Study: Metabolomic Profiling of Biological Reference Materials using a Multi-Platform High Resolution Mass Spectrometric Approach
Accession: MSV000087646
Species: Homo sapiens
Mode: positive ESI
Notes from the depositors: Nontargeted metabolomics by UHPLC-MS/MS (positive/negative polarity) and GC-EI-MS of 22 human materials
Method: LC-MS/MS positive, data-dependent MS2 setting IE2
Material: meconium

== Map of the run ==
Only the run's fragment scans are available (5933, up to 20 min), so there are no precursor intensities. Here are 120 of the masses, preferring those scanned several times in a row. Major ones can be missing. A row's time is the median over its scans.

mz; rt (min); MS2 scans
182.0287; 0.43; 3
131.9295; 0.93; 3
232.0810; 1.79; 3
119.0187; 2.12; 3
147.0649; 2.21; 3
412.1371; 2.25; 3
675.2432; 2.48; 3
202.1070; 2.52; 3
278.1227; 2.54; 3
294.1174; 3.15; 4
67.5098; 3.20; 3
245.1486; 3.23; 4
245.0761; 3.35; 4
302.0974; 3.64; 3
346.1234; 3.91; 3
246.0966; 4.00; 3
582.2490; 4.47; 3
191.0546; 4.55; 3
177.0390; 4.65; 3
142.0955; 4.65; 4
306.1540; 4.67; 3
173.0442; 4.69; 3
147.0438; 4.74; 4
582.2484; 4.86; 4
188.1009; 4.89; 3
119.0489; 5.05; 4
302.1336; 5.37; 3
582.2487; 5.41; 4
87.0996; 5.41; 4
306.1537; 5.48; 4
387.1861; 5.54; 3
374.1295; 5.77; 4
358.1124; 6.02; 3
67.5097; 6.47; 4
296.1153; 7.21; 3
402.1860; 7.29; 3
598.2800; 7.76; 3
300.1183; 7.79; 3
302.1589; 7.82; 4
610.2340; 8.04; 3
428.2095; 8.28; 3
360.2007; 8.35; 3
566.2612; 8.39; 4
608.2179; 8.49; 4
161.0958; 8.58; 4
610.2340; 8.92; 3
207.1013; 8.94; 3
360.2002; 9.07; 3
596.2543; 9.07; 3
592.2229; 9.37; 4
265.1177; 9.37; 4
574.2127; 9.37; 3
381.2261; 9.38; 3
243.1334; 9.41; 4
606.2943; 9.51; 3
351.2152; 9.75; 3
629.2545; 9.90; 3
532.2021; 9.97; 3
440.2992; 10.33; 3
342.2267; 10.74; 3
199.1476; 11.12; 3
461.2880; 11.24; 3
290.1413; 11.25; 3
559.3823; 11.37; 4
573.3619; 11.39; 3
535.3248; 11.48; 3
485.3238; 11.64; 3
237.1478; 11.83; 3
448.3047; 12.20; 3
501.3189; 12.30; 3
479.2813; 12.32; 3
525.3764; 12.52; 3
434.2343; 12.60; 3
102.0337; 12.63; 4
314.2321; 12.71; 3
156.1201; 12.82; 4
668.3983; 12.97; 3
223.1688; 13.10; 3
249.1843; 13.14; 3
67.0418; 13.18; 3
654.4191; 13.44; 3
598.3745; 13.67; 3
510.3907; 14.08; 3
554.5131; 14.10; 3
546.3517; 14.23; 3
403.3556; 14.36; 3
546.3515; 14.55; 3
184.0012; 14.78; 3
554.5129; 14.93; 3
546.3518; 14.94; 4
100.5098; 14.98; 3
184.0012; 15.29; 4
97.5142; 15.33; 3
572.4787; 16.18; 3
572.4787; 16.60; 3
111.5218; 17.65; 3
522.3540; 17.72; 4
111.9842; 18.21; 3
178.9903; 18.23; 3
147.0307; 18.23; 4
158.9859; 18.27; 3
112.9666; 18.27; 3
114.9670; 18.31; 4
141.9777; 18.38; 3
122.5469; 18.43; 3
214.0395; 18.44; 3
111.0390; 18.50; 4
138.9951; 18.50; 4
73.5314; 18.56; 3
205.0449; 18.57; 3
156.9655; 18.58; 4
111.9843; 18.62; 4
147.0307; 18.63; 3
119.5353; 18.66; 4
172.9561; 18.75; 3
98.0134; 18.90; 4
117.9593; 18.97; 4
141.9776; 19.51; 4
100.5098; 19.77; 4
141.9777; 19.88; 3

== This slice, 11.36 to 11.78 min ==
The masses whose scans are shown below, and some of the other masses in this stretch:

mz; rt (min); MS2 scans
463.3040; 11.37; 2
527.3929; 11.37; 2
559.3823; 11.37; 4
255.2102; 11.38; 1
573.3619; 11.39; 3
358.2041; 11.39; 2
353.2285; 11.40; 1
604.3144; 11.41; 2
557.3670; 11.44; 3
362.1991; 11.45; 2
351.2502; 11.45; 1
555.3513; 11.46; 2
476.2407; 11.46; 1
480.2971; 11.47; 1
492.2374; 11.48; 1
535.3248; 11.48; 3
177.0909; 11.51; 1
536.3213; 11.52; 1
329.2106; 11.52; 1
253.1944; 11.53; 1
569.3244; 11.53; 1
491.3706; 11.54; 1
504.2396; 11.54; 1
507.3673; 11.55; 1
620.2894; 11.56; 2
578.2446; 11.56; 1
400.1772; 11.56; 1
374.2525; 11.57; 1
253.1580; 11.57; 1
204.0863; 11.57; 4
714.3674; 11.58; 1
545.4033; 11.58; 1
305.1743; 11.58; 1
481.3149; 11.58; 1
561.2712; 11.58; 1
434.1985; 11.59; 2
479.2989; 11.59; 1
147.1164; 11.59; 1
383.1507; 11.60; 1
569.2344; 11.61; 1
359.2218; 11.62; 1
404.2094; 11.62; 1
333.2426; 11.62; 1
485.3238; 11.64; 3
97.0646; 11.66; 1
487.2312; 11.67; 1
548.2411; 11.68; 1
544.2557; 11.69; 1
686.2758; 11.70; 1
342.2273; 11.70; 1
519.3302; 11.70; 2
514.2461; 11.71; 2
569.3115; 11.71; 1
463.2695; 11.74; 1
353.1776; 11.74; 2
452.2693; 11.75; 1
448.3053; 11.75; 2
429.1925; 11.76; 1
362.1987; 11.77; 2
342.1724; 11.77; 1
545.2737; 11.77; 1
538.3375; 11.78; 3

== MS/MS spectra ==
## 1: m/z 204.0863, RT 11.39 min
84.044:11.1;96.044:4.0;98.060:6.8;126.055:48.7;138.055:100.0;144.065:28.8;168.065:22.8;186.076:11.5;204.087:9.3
The ion is C8H14NO5+. (p = 1.00).
Fragment ions: 84.044 C4H6NO+; 96.044 C5H6NO+; 98.060 C5H8NO+; 126.055 C6H8NO2+ loss of C2H6O3; 138.055 C7H8NO2+; 144.065 C6H10NO3+ loss of C2H4O2; 168.065 C8H10NO3+ loss of 2 H2O; 186.076 C8H12NO4+ loss of H2O; 204.087 C8H14NO5+ precursor

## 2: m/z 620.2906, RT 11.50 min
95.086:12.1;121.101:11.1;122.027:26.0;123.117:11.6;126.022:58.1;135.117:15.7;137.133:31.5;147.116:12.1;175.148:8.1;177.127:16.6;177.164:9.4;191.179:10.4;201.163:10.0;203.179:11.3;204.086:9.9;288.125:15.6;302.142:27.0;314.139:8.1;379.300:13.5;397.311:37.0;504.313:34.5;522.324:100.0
Fragments with one fitting formula: 147.116 C11H15+, 137.133 C10H17+, 135.117 C10H15+, 123.117 C9H15+, 121.101 C9H13+, 95.086 C7H11+. No formula scored well. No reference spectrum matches.

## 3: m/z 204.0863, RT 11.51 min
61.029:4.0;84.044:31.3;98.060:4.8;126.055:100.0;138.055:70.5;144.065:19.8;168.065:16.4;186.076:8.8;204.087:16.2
The ion is C8H14NO5+. (p = 1.00).
Fragment ions: 84.044 C4H6NO+; 98.060 C5H8NO+; 126.055 C6H8NO2+ loss of C2H6O3; 138.055 C7H8NO2+; 144.065 C6H10NO3+ loss of C2H4O2; 168.065 C8H10NO3+ loss of 2 H2O; 186.076 C8H12NO4+ loss of H2O; 204.087 C8H14NO5+ precursor

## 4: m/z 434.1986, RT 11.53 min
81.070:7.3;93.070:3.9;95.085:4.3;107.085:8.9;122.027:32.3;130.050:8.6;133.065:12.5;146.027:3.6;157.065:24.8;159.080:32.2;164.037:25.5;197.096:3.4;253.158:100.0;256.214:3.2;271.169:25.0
Ion C23H32NO5S+, likely [M+H]+ of C23H31NO5S; structure open. (p = 0.95).
Fragment ions: 81.070 C6H9+; 95.085 C7H11+; 107.085 C8H11+; 122.027 C3H8NO2S+; 130.050 C5H8NO3+; 133.065 C9H9O+; 157.065 C11H9O+; 159.080 C11H11O+; 164.037 C5H10NO3S+; 253.158 C18H21O+; 271.169 C18H23O2+

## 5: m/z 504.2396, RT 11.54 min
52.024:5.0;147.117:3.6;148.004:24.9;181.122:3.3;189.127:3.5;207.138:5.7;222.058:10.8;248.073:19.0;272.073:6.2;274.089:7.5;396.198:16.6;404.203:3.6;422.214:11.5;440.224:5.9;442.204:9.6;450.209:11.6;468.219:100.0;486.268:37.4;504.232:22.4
Losses from the precursor: 2 H2O to 468.219, 3 H2O to 450.209. No formula scored well. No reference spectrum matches.

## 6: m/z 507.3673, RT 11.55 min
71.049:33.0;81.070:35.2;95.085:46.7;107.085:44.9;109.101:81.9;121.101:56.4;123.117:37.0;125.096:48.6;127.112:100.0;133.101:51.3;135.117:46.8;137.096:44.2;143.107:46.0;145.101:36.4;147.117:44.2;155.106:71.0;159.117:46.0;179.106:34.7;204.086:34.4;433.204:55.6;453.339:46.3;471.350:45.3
The ion is C30H51O6+. (p = 0.96). Class: Prenol lipids.
Fragment ions: 71.049 C4H7O+; 81.070 C6H9+; 95.085 C7H11+; 107.085 C8H11+; 109.101 C8H13+; 121.101 C9H13+; 123.117 C9H15+; 125.096 C8H13O+; 127.112 C8H15O+; 133.101 C10H13+; 135.117 C10H15+; 137.096 C9H13O+; 143.107 C8H15O2+; 145.101 C11H13+; 147.117 C11H15+; 155.106 C9H15O2+; 159.117 C12H15+; 179.106 C11H15O2+

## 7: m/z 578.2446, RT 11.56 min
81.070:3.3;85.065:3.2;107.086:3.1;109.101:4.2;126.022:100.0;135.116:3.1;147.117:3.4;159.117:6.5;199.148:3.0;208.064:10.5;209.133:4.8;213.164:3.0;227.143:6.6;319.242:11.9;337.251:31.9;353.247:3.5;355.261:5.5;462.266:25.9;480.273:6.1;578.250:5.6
The ion is C26H44NO9S2+. (p = 1.00).
Fragment ions: 109.101 C8H13+; 126.022 C2H8NO3S+; 159.117 C12H15+; 208.064 C7H14NO4S+; 209.133 C16H17+; 227.143 C16H19O+; 319.242 C24H31+; 337.251 C24H33O+; 578.250 C26H44NO9S2+ precursor

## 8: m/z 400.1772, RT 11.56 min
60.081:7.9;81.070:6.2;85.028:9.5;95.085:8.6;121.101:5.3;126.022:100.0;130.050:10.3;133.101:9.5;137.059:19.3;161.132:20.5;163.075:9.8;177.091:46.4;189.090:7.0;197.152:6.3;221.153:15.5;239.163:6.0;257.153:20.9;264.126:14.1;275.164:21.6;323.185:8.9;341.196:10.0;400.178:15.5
Ion C19H30NO6S+, likely [M+H]+ of C19H29NO6S; structure open. (p = 0.80).
Possible structures for C19H29NO6S [M+H]+ (probability): 0.17 Cc1cc(O)cc2c1OC(C)(CCCC(C)C(=O)NCCS(=O)(=O)O)CC2 (in silico); 0.83 other
Fragment ions: 60.081 C3H10N+; 81.070 C6H9+; 85.028 C4H5O2+; 95.085 C7H11+; 121.101 C9H13+; 126.022 C2H8NO3S+; 130.050 C5H8NO3+; 133.101 C10H13+; 137.059 C8H9O2+; 161.132 C12H17+; 163.075 C10H11O2+; 177.091 C11H13O2+; 189.090 C12H13O2+; 221.153 C14H21O2+; 257.153 C17H21O2+; 264.126 C11H22NO4S+; 275.164 C17H23O3+; 323.185 C18H27O5+ loss of CH3NOS; 341.196 C18H29O6+ loss of CHNS; 400.178 C19H30NO6S+ precursor

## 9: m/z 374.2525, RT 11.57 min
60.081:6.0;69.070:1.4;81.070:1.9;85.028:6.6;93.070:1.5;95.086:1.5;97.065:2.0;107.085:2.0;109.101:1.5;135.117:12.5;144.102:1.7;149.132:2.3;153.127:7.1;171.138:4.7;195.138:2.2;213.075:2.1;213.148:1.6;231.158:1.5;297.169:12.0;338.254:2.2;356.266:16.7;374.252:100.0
Ion C19H36NO6+, likely [M+H]+ of C19H35NO6; structure open. (p = 0.88). Class: Fatty Acyls.
Fragment ions: 60.081 C3H10N+; 69.070 C5H9+; 81.070 C6H9+; 85.028 C4H5O2+; 93.070 C7H9+; 95.086 C7H11+; 97.065 C6H9O+; 107.085 C8H11+; 109.101 C8H13+; 135.117 C10H15+; 144.102 C7H14NO2+; 149.132 C11H17+; 153.127 C10H17O+; 171.138 C10H19O2+; 195.138 C12H19O2+; 213.148 C12H21O3+; 231.158 C12H23O4+; 297.169 C16H25O5+; 374.252 C19H36NO6+ precursor

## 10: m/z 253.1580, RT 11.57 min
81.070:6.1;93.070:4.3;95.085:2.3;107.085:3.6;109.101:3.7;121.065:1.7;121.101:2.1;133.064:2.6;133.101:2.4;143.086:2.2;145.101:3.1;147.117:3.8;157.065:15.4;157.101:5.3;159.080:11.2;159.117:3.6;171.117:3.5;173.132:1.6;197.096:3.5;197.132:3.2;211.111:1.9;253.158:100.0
The ion is C18H21O+. (p = 1.00).
Fragment ions: 81.070 C6H9+; 93.070 C7H9+; 95.085 C7H11+; 107.085 C8H11+; 109.101 C8H13+; 121.065 C8H9O+; 121.101 C9H13+; 133.064 C9H9O+; 133.101 C10H13+; 143.086 C11H11+; 145.101 C11H13+; 147.117 C11H15+; 157.065 C11H9O+ loss of C7H12; 157.101 C12H13+ loss of C6H8O; 159.080 C11H11O+ loss of C7H10; 159.117 C12H15+ loss of C6H6O; 171.117 C13H15+ loss of C5H6O; 173.132 C13H17+ loss of C5H4O; 197.096 C14H13O+ loss of C4H8; 197.132 C15H17+ loss of C3H4O; 211.111 C15H15O+ loss of C3H6; 253.158 C18H21O+ precursor

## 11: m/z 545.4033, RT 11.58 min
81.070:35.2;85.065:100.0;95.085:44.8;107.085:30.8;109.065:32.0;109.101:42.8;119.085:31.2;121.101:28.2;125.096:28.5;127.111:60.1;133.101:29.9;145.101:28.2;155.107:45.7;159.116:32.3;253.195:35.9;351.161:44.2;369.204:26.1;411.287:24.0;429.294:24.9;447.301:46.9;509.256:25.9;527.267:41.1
Fragments with one fitting formula: 159.116 C12H15+, 155.107 C9H15O2+, 145.101 C11H13+, 133.101 C10H13+, 127.111 C8H15O+, 125.096 C8H13O+, 121.101 C9H13+, 119.085 C9H11+, 109.101 C8H13+, 109.065 C7H9O+, 107.085 C8H11+, 95.085 C7H11+, 85.065 C5H9O+, 81.070 C6H9+. No formula scored well. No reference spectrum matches.

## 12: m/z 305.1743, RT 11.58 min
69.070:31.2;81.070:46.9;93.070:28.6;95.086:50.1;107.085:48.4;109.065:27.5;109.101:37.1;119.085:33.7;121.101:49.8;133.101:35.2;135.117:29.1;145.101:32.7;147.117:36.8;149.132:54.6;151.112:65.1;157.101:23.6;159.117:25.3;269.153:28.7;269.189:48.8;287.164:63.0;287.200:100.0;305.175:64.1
The ion is C18H25O4+. (p = 0.99).
Possible structures for C18H24O4 [M+H]+ (probability): 0.16 C=C1CCC(C2CC(=O)OC2=O)C(=O)CCC2C1CC2(C)C; 0.84 other
Fragment ions: 69.070 C5H9+; 81.070 C6H9+; 93.070 C7H9+; 95.086 C7H11+; 107.085 C8H11+; 109.065 C7H9O+; 109.101 C8H13+; 119.085 C9H11+; 121.101 C9H13+; 133.101 C10H13+; 135.117 C10H15+; 145.101 C11H13+; 147.117 C11H15+; 149.132 C11H17+; 151.112 C10H15O+; 157.101 C12H13+; 159.117 C12H15+; 269.153 C18H21O2+ loss of 2 H2O; 287.164 C18H23O3+ loss of H2O; 305.175 C18H25O4+ precursor

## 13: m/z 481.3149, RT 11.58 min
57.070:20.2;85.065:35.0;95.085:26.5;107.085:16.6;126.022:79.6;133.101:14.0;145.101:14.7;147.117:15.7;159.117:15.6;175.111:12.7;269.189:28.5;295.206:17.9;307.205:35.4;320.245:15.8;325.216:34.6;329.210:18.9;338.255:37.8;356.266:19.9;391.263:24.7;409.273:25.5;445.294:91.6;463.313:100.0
Losses from the precursor: 2 H2O to 445.294. Fragments with one fitting formula: 159.117 C12H15+, 147.117 C11H15+, 145.101 C11H13+, 133.101 C10H13+, 107.085 C8H11+, 95.085 C7H11+, 85.065 C5H9O+, 57.070 C4H9+. No formula scored well. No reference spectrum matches.

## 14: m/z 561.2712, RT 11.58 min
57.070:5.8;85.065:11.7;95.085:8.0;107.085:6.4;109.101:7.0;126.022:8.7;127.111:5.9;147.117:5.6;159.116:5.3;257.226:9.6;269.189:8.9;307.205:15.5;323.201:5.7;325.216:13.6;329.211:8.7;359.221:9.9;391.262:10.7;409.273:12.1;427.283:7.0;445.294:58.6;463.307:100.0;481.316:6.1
Ion C27H45O10S+, likely [M+H]+ of C27H44O10S; structure open.

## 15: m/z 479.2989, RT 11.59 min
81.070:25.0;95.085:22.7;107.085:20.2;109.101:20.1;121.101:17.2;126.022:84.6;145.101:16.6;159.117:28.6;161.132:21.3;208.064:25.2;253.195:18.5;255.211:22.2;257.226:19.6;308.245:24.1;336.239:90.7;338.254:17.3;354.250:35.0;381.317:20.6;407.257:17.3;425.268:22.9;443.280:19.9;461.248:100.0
Tentative composition C27H43O7+. Much of the strong signal is not assigned to this ion.

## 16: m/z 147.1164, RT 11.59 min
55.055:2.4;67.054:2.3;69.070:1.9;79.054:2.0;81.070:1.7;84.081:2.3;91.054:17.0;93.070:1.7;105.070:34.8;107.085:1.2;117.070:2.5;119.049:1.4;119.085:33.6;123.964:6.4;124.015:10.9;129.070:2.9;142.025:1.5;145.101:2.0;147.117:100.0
The ion is C11H15+. (p = 1.00).
Fragment ions: 55.055 C4H7+ loss of C7H8; 67.054 C5H7+ loss of C6H8; 69.070 C5H9+ loss of C6H6; 79.054 C6H7+ loss of C5H8; 81.070 C6H9+ loss of C5H6; 91.054 C7H7+ loss of C4H8; 93.070 C7H9+ loss of C4H6; 105.070 C8H9+ loss of C3H6; 117.070 C9H9+ loss of C2H6; 119.085 C9H11+ loss of C2H4; 147.117 C11H15+ precursor

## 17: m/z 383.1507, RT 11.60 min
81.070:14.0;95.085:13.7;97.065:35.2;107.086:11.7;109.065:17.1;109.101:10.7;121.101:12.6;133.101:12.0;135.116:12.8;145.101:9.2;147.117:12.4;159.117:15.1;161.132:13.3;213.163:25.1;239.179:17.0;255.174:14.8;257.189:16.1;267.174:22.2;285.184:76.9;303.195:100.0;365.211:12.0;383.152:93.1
Tentative composition C19H27O6S+. This ion alone may not settle the call. (p = 0.61).
Fragment ions: 81.070 C6H9+; 95.085 C7H11+; 97.065 C6H9O+; 107.086 C8H11+; 109.065 C7H9O+; 109.101 C8H13+; 121.101 C9H13+; 133.101 C10H13+; 135.116 C10H15+; 145.101 C11H13+; 147.117 C11H15+; 159.117 C12H15+; 161.132 C12H17+; 213.163 C16H21+; 239.179 C18H23+; 255.174 C18H23O+; 257.189 C18H25O+; 285.184 C19H25O2+ loss of H2O4S; 303.195 C19H27O3+ loss of SO3; 383.152 C19H27O6S+ precursor

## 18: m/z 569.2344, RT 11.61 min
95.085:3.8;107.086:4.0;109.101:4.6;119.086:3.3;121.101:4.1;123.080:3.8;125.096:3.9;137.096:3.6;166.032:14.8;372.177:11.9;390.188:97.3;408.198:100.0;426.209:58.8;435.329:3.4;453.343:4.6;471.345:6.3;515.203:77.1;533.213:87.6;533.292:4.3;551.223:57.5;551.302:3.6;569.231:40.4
Losses from the precursor: H2O to 551.223, 2 H2O to 533.213, 3 H2O to 515.203. Tentative formulas, best first: C26H37N2O12+, score 0.26. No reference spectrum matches.

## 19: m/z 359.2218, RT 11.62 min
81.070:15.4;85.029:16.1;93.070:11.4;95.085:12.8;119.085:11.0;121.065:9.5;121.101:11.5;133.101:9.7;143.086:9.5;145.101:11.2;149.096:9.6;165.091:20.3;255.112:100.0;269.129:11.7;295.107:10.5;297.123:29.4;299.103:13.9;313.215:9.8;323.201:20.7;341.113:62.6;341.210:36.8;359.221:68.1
Tentative composition C22H31O4+.

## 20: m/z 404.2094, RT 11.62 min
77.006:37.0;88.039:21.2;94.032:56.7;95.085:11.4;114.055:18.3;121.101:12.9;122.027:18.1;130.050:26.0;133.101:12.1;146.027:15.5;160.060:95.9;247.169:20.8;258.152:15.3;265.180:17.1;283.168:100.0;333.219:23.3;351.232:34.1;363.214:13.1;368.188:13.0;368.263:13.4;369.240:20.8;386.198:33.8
Losses from the precursor: 2 H2O to 368.188, C6H10O4 to 258.152. Fragments with one fitting formula: 160.060 C6H10NO4+, 133.101 C10H13+, 130.050 C5H8NO3+, 121.101 C9H13+, 114.055 C5H8NO2+, 95.085 C7H11+, 88.039 C3H6NO2+. Tentative formulas, best first: C19H34NO6S+, score 0.25. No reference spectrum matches.

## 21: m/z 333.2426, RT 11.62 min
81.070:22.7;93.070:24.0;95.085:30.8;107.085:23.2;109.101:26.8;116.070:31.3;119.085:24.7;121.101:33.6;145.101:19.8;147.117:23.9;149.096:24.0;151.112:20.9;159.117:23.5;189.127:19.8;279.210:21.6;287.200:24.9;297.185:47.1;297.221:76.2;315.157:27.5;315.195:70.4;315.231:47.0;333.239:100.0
Losses from the precursor: H2O to 315.231, 2 H2O to 297.221, C2H6O to 287.200, 3 H2O to 279.210. Fragments with one fitting formula: 159.117 C12H15+, 151.112 C10H15O+, 149.096 C10H13O+, 147.117 C11H15+, 145.101 C11H13+, 121.101 C9H13+, 119.085 C9H11+, 116.070 C5H10NO2+, 109.101 C8H13+, 107.085 C8H11+, 95.085 C7H11+, 93.070 C7H9+, 81.070 C6H9+. No formula scored well. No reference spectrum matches.

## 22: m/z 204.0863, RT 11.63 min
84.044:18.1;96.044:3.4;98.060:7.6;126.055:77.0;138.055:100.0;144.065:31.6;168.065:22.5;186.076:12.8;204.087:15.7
The ion is C8H14NO5+. (p = 1.00).
Fragment ions: 84.044 C4H6NO+; 98.060 C5H8NO+; 126.055 C6H8NO2+ loss of C2H6O3; 138.055 C7H8NO2+; 144.065 C6H10NO3+ loss of C2H4O2; 168.065 C8H10NO3+ loss of 2 H2O; 186.076 C8H12NO4+ loss of H2O; 204.087 C8H14NO5+ precursor

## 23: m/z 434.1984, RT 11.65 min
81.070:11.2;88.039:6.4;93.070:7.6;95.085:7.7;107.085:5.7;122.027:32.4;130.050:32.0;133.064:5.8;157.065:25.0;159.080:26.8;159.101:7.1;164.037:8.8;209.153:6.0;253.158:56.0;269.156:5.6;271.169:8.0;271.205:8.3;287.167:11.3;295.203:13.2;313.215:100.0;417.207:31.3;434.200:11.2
Tentative composition C23H32NO5S+. (p = 0.57).
Fragment ions: 81.070 C6H9+; 88.039 C3H6NO2+; 93.070 C7H9+; 95.085 C7H11+; 107.085 C8H11+; 122.027 C3H8NO2S+; 130.050 C5H8NO3+; 133.064 C9H9O+; 157.065 C11H9O+; 159.080 C11H11O+; 159.101 C8H15O3+; 164.037 C5H10NO3S+; 209.153 C13H21O2+; 253.158 C18H21O+; 269.156 C15H25O2S+; 271.169 C18H23O2+; 271.205 C19H27O+; 287.167 C15H27O3S+; 313.215 C21H29O2+; 434.200 C23H32NO5S+ precursor

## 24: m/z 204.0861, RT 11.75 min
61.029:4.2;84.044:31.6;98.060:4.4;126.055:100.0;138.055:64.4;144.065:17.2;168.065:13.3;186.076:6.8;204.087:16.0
The ion is C8H14NO5+. (p = 1.00).
Fragment ions: 61.029 C2H5O2+; 84.044 C4H6NO+; 98.060 C5H8NO+; 126.055 C6H8NO2+ loss of C2H6O3; 138.055 C7H8NO2+; 144.065 C6H10NO3+ loss of C2H4O2; 168.065 C8H10NO3+ loss of 2 H2O; 186.076 C8H12NO4+ loss of H2O; 204.087 C8H14NO5+ precursor

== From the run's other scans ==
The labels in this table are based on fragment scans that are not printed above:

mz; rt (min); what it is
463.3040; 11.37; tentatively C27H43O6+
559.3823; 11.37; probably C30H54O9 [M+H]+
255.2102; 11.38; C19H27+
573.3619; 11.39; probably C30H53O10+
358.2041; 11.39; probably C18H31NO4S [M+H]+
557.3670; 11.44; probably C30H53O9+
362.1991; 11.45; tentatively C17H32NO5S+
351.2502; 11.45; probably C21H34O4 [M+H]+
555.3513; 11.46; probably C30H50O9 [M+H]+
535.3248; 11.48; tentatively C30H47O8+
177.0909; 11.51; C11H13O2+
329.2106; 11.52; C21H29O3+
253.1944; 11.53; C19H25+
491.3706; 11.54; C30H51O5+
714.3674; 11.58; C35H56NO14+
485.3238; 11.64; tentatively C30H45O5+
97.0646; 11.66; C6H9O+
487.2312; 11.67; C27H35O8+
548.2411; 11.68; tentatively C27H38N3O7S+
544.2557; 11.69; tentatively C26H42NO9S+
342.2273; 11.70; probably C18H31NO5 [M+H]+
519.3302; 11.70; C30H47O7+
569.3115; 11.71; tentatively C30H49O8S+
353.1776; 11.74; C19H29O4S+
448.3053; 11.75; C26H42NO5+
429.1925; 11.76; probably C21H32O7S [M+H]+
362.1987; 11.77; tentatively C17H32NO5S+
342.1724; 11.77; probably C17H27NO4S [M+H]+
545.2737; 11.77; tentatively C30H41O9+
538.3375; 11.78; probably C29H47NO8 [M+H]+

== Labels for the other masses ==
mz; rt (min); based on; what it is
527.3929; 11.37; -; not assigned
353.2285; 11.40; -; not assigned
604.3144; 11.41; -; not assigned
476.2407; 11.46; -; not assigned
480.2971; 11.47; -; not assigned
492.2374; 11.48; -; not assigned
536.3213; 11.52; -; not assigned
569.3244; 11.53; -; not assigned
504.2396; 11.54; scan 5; not assigned
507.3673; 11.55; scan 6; C30H51O6+
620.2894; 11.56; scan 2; not assigned
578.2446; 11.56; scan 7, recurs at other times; C26H44NO9S2+ (perhaps background, or a peak's tail)
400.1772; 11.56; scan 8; probably C19H29NO6S [M+H]+
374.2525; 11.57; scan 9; probably C19H35NO6 [M+H]+
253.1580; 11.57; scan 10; C18H21O+
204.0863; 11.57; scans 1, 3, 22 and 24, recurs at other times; C8H14NO5+ (perhaps background, or a peak's tail)
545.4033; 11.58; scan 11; not assigned
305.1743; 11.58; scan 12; C18H25O4+
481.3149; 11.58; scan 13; not assigned
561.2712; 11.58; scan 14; probably C27H44O10S [M+H]+
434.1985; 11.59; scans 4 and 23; probably C23H31NO5S [M+H]+
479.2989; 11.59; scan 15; tentatively C27H43O7+ (the spectrum may be mixed)
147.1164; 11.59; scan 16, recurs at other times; C11H15+ (perhaps background, or a peak's tail)
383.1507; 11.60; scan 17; tentatively C19H27O6S+
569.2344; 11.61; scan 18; not assigned
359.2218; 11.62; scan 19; tentatively C22H31O4+
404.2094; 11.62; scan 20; not assigned
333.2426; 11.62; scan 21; not assigned
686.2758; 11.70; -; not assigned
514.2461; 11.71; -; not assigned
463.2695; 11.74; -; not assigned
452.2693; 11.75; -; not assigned